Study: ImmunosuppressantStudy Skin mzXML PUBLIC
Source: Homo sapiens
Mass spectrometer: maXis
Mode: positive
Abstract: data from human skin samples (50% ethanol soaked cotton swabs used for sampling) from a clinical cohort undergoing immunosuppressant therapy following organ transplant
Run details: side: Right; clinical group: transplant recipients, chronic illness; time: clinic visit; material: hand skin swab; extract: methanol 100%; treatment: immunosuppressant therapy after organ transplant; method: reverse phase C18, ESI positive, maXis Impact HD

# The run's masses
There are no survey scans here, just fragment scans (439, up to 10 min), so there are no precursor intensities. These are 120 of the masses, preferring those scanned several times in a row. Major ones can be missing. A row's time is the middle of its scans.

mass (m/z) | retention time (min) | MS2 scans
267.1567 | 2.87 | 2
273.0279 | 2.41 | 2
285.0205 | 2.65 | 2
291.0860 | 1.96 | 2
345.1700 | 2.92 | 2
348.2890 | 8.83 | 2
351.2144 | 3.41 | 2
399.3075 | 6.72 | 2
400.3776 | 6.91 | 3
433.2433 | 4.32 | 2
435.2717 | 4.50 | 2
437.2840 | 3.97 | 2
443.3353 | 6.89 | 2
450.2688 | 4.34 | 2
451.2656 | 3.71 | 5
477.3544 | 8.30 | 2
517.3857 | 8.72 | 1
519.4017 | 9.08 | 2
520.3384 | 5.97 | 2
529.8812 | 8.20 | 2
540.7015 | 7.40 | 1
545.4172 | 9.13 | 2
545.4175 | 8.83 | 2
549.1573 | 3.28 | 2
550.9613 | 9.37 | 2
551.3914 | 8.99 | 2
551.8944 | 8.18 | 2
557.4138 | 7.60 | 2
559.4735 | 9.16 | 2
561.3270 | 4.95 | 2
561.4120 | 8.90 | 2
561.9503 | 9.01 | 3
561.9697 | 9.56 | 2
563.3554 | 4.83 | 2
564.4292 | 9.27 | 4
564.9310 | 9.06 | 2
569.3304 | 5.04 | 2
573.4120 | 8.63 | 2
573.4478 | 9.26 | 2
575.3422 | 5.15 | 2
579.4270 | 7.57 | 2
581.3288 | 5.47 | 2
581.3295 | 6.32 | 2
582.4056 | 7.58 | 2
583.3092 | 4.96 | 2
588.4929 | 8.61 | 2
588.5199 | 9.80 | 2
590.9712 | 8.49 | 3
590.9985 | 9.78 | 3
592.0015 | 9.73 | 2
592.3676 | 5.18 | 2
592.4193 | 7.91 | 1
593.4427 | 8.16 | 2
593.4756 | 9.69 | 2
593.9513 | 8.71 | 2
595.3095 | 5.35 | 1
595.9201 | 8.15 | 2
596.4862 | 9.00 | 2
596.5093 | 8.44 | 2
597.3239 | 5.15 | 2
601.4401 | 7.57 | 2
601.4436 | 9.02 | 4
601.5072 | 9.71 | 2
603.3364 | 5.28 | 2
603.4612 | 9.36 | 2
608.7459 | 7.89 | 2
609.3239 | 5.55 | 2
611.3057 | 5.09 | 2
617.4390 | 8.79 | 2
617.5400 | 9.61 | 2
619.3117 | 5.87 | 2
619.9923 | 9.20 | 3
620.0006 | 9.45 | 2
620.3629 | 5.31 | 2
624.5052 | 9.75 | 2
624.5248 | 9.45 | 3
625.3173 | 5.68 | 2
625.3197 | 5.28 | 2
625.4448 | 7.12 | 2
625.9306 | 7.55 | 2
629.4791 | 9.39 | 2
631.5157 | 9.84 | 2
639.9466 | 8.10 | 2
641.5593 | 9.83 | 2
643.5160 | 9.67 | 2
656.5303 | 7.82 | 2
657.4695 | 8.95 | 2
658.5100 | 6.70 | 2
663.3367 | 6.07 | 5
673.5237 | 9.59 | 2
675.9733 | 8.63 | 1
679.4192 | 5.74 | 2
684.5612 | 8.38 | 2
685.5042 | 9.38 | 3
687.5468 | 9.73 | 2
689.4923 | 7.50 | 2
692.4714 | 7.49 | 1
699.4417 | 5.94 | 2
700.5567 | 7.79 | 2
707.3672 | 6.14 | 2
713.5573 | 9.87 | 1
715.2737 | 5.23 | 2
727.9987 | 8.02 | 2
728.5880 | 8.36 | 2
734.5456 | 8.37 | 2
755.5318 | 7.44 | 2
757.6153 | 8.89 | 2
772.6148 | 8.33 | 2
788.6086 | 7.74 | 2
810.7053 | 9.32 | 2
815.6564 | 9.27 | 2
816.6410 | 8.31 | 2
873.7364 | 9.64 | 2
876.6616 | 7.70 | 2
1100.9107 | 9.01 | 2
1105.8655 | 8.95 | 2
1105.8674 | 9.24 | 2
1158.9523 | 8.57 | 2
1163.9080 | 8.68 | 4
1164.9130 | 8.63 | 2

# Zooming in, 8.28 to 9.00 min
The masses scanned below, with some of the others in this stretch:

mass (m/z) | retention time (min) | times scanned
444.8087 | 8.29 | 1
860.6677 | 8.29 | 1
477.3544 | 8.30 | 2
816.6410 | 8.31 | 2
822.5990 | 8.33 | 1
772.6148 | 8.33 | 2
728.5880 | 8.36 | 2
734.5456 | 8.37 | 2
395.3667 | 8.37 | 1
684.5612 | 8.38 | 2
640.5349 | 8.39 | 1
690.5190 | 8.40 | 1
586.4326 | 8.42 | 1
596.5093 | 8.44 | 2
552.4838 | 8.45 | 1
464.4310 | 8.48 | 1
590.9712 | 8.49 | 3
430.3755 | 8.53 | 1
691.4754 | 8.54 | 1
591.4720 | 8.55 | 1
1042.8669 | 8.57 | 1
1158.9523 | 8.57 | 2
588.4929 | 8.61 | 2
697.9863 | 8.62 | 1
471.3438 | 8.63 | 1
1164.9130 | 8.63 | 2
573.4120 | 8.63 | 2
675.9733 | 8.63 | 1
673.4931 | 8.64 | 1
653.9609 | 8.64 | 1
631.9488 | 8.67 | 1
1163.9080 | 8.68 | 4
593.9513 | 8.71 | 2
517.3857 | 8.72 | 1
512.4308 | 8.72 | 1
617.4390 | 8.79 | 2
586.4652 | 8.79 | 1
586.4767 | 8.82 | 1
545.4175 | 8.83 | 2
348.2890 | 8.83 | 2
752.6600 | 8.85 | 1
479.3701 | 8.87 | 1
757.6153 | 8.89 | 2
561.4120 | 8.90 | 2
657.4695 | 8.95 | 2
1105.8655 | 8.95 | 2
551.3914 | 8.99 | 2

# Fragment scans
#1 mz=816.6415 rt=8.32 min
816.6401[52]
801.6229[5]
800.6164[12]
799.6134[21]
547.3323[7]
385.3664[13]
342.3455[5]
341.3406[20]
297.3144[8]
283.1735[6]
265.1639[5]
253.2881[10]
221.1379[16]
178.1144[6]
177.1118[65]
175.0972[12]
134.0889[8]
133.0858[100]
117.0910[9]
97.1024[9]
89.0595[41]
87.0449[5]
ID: [M+NH4]+ of C42H86O13; a weak lead is CCCCCCCCCCCCCCCCCCOCCOCCOCCOCCOCCOCCOCCOCCOCCOCCOCCOCCO or something close to it.
Peak formulas, by exact mass: m/z 87.0449 C4H7O2+; m/z 89.0595 C4H9O2+; m/z 117.0910 C6H13O2+; m/z 133.0858 C6H13O3+; m/z 175.0972 C8H15O4+; m/z 177.1118 C8H17O4+; m/z 221.1379 C10H21O5+; m/z 253.2881 C18H37+; m/z 265.1639 C12H25O6+; m/z 283.1735 C12H27O7+; m/z 297.3144 C20H41O+; m/z 341.3406 C22H45O2+; m/z 385.3664 C24H49O3+; m/z 547.3323 C24H51O13+; m/z 799.6134 C42H87O13+; m/z 816.6401 C42H90NO13+ precursor
Ranked candidates for C42H86O13 [M+NH4]+: CCCCCCCCCCCCCCCCCCOCCOCCOCCOCCOCCOCCOCCOCCOCCOCCOCCOCCO 0.40; CC(CCC(COCCOCCOCCOCCOCCOCCOCCOCCOCCOCCOCCOCCO)C(C)CC(C)(C)C)CC(C)(C)C 0.03; other 0.57

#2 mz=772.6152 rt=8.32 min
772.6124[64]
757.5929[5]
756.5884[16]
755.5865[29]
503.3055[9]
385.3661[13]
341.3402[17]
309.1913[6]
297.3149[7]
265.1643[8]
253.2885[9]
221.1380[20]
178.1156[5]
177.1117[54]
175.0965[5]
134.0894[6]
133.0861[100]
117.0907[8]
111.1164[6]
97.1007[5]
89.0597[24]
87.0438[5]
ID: C40H86NO12+; most likely C40H82O12 as [M+NH4]+. No structure assigned. Class: Organooxygen compounds.
Peak formulas, by exact mass: m/z 87.0438 C4H7O2+; m/z 89.0597 C4H9O2+; m/z 97.1007 C7H13+; m/z 111.1164 C8H15+; m/z 117.0907 C6H13O2+; m/z 133.0861 C6H13O3+; m/z 175.0965 C8H15O4+; m/z 177.1117 C8H17O4+; m/z 221.1380 C10H21O5+; m/z 253.2885 C18H37+; m/z 265.1643 C12H25O6+; m/z 297.3149 C20H41O+; m/z 309.1913 C14H29O7+; m/z 341.3402 C22H45O2+; m/z 385.3661 C24H49O3+; m/z 503.3055 C22H47O12+; m/z 755.5865 C40H83O12+; m/z 756.5884 C39H82NO12+; m/z 772.6124 C40H86NO12+ precursor
Ranked candidates for C40H82O12 [M+NH4]+: CCCCCCCCCCCCCCCCCCOCCOCCOCCOCCOCCOCCOCCOCCOCCOCCOCCO 0.45; other 0.55

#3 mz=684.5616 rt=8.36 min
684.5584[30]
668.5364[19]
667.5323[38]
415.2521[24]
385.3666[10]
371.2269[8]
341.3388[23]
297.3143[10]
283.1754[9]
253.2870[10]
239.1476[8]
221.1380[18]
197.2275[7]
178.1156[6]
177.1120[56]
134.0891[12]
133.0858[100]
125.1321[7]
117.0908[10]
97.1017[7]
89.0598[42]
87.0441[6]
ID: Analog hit: Polidocanol | CCCCCCCCCCCCOCCOCCOCCOCCOCCOCCOCCOCCOCCO | [M+NH4]+ | delta +84.0939 | +C6H12. 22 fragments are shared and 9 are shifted. Likely C36H74O10, observed as [M+NH4]+. Likely change: C6H12 more (longer chain). The scaffold is a hypothesis.
Peak formulas, by exact mass: m/z 87.0441 C4H7O2+; m/z 97.1017 C7H13+; m/z 117.0908 C6H13O2+; m/z 125.1321 C9H17+; m/z 197.2275 C14H29+; m/z 239.1476 C10H23O6+; m/z 283.1754 C12H27O7+; m/z 297.3143 C20H41O+; m/z 371.2269 C16H35O9+; m/z 415.2521 C18H39O10+; m/z 667.5323 C36H75O10+; m/z 684.5584 C36H78NO10+ precursor

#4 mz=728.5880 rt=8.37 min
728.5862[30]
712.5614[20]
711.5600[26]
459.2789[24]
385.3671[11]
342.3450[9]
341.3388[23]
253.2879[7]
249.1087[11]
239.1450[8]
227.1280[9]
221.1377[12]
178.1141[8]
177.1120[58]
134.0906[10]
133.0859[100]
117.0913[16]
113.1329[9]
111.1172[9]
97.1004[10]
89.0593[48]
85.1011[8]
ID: The ion is C38H82NO11+. Class: Organooxygen compounds.
Peak formulas, by exact mass: m/z 85.1011 C6H13+; m/z 97.1004 C7H13+; m/z 111.1172 C8H15+; m/z 113.1329 C8H17+; m/z 117.0913 C6H13O2+; m/z 227.1280 C12H19O4+; m/z 253.2879 C18H37+; m/z 385.3671 C24H49O3+; m/z 459.2789 C20H43O11+; m/z 711.5600 C38H79O11+; m/z 712.5614 C37H78NO11+; m/z 728.5862 C38H82NO11+ precursor

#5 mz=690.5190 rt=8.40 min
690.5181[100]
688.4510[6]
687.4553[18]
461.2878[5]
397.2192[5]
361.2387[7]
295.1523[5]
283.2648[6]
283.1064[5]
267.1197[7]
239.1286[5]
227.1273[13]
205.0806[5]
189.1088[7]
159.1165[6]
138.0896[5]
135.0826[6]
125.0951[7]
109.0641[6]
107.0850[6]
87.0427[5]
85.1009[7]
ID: Fragments with one fitting formula: 159.1165 C12H15+, 107.0850 C8H11+, 85.1009 C6H13+.

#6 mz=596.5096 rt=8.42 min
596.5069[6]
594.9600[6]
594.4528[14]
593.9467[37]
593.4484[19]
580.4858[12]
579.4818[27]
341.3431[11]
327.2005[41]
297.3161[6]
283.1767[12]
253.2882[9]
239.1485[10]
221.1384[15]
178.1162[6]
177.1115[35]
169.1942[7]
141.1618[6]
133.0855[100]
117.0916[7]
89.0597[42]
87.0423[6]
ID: C32H70NO8+; most likely C32H66O8 as [M+NH4]+. No structure assigned. Class: Organooxygen compounds.
Peak formulas, by exact mass: m/z 117.0916 C6H13O2+; m/z 169.1942 C12H25+; m/z 239.1485 C10H23O6+; m/z 253.2882 C18H37+; m/z 283.1767 C12H27O7+; m/z 297.3161 C20H41O+; m/z 327.2005 C14H31O8+; m/z 579.4818 C32H67O8+; m/z 596.5069 C32H70NO8+ precursor
Ranked candidates for C32H66O8 [M+NH4]+: CCCCCCCCCCCCCCCCCCOCCOCCOCCOCCOCCOCCOCCO 0.39; other 0.61

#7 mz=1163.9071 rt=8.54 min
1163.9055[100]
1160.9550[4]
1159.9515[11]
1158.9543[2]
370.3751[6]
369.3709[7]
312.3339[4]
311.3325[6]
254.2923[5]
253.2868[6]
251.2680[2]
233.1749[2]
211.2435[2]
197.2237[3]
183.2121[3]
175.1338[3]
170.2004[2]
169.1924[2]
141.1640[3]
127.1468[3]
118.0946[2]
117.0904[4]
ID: Fragments with one fitting formula: 141.1640 C10H21+.

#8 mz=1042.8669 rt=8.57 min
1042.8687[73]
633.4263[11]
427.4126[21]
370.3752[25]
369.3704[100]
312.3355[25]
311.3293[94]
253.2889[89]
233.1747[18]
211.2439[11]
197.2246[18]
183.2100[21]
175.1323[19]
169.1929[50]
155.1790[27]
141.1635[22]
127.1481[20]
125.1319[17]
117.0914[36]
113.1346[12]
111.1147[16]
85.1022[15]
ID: C57H120NO14+; most likely C57H116O14 as [M+NH4]+. No structure assigned.
Peak formulas, by exact mass: m/z 85.1022 C6H13+; m/z 117.0914 C6H13O2+; m/z 125.1319 C9H17+; m/z 127.1481 C9H19+; m/z 141.1635 C10H21+; m/z 155.1790 C11H23+; m/z 175.1323 C9H19O3+; m/z 183.2100 C13H27+; m/z 233.1747 C12H25O4+; m/z 253.2889 C18H37+; m/z 311.3293 C21H43O+; m/z 427.4126 C27H55O3+; m/z 1042.8687 C57H120NO14+ precursor
Ranked candidates for C57H116O14 [M+NH4]+: CCCCCCCCCCCCCCCCCCOCC(C)OCC(C)OCC(C)OCC(C)OCC(C)OCC(C)OCC(C)OCC(C)OCC(C)OCC(C)OCC(C)OCC(C)OCC(C)O (in silico) 0.13; CCCCCCCCCCCCCCCCCCOC(C)COC(C)COC(C)COC(C)COC(C)COC(C)COC(C)COC(C)COC(C)COC(C)COC(C)COC(C)COC(C)CO (in silico) 0.03; other 0.84

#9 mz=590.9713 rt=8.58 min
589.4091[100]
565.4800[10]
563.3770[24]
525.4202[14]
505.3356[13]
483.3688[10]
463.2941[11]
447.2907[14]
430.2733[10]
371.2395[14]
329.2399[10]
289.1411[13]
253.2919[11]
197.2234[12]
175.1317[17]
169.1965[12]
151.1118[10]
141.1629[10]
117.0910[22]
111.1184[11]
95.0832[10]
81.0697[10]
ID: Fragments with one fitting formula: 141.1629 C10H21+, 81.0697 C6H9+.

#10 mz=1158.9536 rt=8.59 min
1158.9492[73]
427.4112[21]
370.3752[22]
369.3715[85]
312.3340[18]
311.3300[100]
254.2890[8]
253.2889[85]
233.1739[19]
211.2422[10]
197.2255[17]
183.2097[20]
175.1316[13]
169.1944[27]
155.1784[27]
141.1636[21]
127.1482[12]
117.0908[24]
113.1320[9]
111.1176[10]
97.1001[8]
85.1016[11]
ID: Ion formula probably C63H132NO16+.
Peak formulas, by exact mass: m/z 85.1016 C6H13+; m/z 111.1176 C8H15+; m/z 113.1320 C8H17+; m/z 117.0908 C6H13O2+; m/z 127.1482 C9H19+; m/z 141.1636 C10H21+; m/z 169.1944 C12H25+; m/z 183.2097 C13H27+; m/z 197.2255 C14H29+; m/z 211.2422 C15H31+; m/z 233.1739 C12H25O4+; m/z 253.2889 C18H37+; m/z 311.3300 C21H43O+; m/z 369.3715 C24H49O2+; m/z 1158.9492 C63H132NO16+ precursor
Ranked candidates for C63H128O16 [M+NH4]+: CCCCCCCCCCCCCCCCCCOC(C)COC(C)COC(C)COC(C)COC(C)COC(C)COC(C)COC(C)COC(C)COC(C)COC(C)COC(C)COC(C)COC(C)COC(C)CO 0.12; CCCCCCCCCCCCCCCCCCOCC(C)OCC(C)OCC(C)OCC(C)OCC(C)OCC(C)OCC(C)OCC(C)OCC(C)OCC(C)OCC(C)OCC(C)OCC(C)OCC(C)OCC(C)O (in silico) 0.11; other 0.77

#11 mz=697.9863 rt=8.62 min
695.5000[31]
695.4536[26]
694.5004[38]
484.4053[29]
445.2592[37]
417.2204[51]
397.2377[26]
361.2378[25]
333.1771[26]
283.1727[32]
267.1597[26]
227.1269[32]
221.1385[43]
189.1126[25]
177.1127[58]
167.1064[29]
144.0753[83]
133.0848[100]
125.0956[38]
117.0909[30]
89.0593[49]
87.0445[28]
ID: Fragments with one fitting formula: 89.0593 C4H9O2+, 87.0445 C4H7O2+.

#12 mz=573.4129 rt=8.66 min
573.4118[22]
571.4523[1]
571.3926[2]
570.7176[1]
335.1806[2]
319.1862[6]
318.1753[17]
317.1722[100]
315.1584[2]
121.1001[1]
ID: C33H58NaO6+; most likely C33H58O6 as [M+Na]+. No structure assigned.
Peak formulas, by exact mass: m/z 317.1722 C17H26NaO4+; m/z 319.1862 C17H28NaO4+; m/z 573.4118 C33H58NaO6+ precursor

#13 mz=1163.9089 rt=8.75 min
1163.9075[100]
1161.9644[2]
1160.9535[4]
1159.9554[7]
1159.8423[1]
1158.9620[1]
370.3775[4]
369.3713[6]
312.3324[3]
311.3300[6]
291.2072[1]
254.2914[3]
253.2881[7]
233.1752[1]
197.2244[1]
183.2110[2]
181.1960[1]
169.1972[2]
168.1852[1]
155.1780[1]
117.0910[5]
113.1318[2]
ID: Fragments with one fitting formula: 113.1318 C8H17+.

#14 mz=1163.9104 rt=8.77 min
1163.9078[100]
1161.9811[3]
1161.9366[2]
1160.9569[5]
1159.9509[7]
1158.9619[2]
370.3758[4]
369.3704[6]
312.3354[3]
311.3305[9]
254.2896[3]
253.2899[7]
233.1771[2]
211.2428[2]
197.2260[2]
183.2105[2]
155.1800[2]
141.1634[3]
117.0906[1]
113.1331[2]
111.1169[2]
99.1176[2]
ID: Fragments with one fitting formula: 155.1800 C11H23+, 141.1634 C10H21+, 113.1331 C8H17+, 111.1169 C8H15+, 99.1176 C7H15+.

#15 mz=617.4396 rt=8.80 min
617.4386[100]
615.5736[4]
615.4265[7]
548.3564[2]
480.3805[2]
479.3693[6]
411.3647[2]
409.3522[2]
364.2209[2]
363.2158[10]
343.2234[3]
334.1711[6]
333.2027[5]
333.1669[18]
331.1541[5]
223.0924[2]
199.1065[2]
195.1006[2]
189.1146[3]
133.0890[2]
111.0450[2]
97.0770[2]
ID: Fragments with one fitting formula: 111.0450 C6H7O2+, 97.0770 C5H9N2+.

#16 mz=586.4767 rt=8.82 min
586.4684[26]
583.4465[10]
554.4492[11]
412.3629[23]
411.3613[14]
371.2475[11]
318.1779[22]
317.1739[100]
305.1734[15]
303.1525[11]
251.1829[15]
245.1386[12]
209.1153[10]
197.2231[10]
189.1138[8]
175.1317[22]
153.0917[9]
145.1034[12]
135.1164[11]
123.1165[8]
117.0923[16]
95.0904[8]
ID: Neutral losses: CH4O to 554.4492. Fragments with one fitting formula: 135.1164 C10H15+, 123.1165 C9H15+.

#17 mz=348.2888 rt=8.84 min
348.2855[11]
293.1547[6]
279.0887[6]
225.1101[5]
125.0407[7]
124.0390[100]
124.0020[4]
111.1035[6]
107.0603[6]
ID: The ion is C22H38NO2+. Class: Pyridines and derivatives.
Peak formulas, by exact mass: m/z 124.0390 C6H6NO2+

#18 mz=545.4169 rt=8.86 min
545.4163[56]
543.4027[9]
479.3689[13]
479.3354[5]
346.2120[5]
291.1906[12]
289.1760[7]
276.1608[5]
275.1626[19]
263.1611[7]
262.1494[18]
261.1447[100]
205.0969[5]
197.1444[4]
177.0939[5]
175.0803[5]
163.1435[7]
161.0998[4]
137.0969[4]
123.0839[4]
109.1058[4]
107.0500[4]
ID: Ion formula probably C32H58NaO5+. This scan alone may not settle the call.
Peak formulas, by exact mass: m/z 107.0500 C7H7O+; m/z 137.0969 C9H13O+; m/z 261.1447 C14H22NaO3+; m/z 263.1611 C14H24NaO3+; m/z 289.1760 C16H26NaO3+; m/z 479.3689 C27H52NaO5+; m/z 545.4163 C32H58NaO5+ precursor

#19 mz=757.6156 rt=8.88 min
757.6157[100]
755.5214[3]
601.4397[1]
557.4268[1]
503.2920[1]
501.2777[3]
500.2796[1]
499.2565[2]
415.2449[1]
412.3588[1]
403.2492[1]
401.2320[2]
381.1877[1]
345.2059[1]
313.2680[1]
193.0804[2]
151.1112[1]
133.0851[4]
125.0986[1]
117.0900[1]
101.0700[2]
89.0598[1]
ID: Ion formula probably C42H86NaO9+. Another ion of the same compound would help confirm this.

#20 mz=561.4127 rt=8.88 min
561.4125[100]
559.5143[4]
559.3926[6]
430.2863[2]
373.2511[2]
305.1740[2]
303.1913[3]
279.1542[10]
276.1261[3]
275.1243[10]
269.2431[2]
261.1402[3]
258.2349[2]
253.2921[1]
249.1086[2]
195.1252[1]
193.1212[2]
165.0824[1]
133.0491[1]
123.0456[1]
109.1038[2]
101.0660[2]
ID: Ion formula probably C32H58NaO6+. Another ion of the same compound would help confirm this.

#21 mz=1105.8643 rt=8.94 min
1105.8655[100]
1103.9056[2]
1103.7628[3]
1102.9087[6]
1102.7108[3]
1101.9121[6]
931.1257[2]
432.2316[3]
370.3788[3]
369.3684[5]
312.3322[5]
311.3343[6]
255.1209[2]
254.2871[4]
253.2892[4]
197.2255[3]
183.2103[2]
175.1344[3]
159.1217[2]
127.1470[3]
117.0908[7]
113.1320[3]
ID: Ion formula probably C60H122NaO15+. Another ion of the same compound would help confirm this.

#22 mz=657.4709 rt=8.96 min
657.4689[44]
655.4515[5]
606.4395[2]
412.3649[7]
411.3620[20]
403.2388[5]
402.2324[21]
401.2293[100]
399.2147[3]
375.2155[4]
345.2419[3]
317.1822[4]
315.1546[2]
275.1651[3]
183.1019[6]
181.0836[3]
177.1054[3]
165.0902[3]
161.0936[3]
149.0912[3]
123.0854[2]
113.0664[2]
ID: C38H66NaO7+; most likely C38H66O7 as [M+Na]+. No structure assigned. This scan alone may not settle the call.
Peak formulas, by exact mass: m/z 183.1019 C10H15O3+; m/z 401.2293 C22H34NaO5+; m/z 657.4689 C38H66NaO7+ precursor

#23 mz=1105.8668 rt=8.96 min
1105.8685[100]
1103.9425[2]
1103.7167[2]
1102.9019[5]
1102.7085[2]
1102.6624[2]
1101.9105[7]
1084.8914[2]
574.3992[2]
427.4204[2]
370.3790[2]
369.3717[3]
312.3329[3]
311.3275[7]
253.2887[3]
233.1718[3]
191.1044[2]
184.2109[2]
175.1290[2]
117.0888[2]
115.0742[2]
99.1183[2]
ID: Ion formula probably C60H122NaO15+. Another ion of the same compound would help confirm this.

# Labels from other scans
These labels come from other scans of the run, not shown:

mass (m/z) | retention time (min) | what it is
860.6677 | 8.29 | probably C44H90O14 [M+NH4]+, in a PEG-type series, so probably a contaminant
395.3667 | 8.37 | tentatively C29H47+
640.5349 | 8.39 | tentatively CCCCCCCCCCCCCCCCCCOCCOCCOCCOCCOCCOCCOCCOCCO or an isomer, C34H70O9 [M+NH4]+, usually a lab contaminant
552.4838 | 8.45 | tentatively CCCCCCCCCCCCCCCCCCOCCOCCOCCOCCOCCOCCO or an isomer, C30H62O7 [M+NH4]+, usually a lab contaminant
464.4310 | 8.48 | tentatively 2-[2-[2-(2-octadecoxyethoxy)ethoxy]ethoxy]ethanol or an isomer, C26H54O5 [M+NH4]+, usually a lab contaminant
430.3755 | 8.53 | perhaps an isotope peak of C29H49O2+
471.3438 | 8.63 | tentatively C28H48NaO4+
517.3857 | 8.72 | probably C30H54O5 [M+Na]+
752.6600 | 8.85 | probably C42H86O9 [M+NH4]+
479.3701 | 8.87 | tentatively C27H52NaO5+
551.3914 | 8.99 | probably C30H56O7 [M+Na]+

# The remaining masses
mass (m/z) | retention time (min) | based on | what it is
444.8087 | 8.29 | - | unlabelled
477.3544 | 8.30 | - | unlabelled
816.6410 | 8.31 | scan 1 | tentatively CCCCCCCCCCCCCCCCCCOCCOCCOCCOCCOCCOCCOCCOCCOCCOCCOCCOCCO or an isomer, C42H86O13 [M+NH4]+, usually a lab contaminant
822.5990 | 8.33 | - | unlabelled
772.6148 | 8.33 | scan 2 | probably C40H82O12 [M+NH4]+, in a PEG-type series, so probably a contaminant
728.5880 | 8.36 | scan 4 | C38H82NO11+, in a PEG-type series, so probably a contaminant
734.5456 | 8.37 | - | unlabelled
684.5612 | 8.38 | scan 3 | probably C36H74O10 [M+NH4]+, in a PEG-type series, so probably a contaminant
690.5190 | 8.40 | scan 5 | unlabelled
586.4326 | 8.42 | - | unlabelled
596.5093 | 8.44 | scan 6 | probably C32H66O8 [M+NH4]+, in a PEG-type series, so probably a contaminant
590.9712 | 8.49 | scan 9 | unlabelled
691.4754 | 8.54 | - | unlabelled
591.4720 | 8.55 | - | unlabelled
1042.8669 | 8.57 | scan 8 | probably C57H116O14 [M+NH4]+
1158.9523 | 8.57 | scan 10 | tentatively C63H132NO16+
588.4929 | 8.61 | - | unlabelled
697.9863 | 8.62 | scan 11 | unlabelled
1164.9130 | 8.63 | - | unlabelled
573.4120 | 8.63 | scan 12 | probably C33H58O6 [M+Na]+
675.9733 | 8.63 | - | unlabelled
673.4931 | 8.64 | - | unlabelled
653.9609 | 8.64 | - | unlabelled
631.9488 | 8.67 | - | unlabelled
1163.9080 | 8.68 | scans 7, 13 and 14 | unlabelled
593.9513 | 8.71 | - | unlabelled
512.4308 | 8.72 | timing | probably [M+NH4]+ of the molecule that gives 517.3857 (C30H54O5)
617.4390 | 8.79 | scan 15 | unlabelled
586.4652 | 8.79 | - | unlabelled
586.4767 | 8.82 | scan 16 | unlabelled
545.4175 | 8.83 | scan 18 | tentatively C32H58NaO5+
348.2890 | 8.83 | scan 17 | C22H38NO2+
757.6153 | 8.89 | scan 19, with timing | probably [M+Na]+ of the molecule that gives 752.6600 (C42H86O9)
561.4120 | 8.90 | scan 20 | tentatively C32H58NaO6+
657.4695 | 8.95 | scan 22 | probably C38H66O7 [M+Na]+
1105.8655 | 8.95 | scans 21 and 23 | tentatively C60H122NaO15+

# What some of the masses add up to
- At 8.72 min, 2 masses probably come from one molecule, C30H54O5: 517.3857 [M+Na]+ and 512.4308 [M+NH4]+.
- At 8.85 min, 2 masses probably come from one molecule, C42H86O9: 752.6600 [M+NH4]+ and 757.6153 [M+Na]+.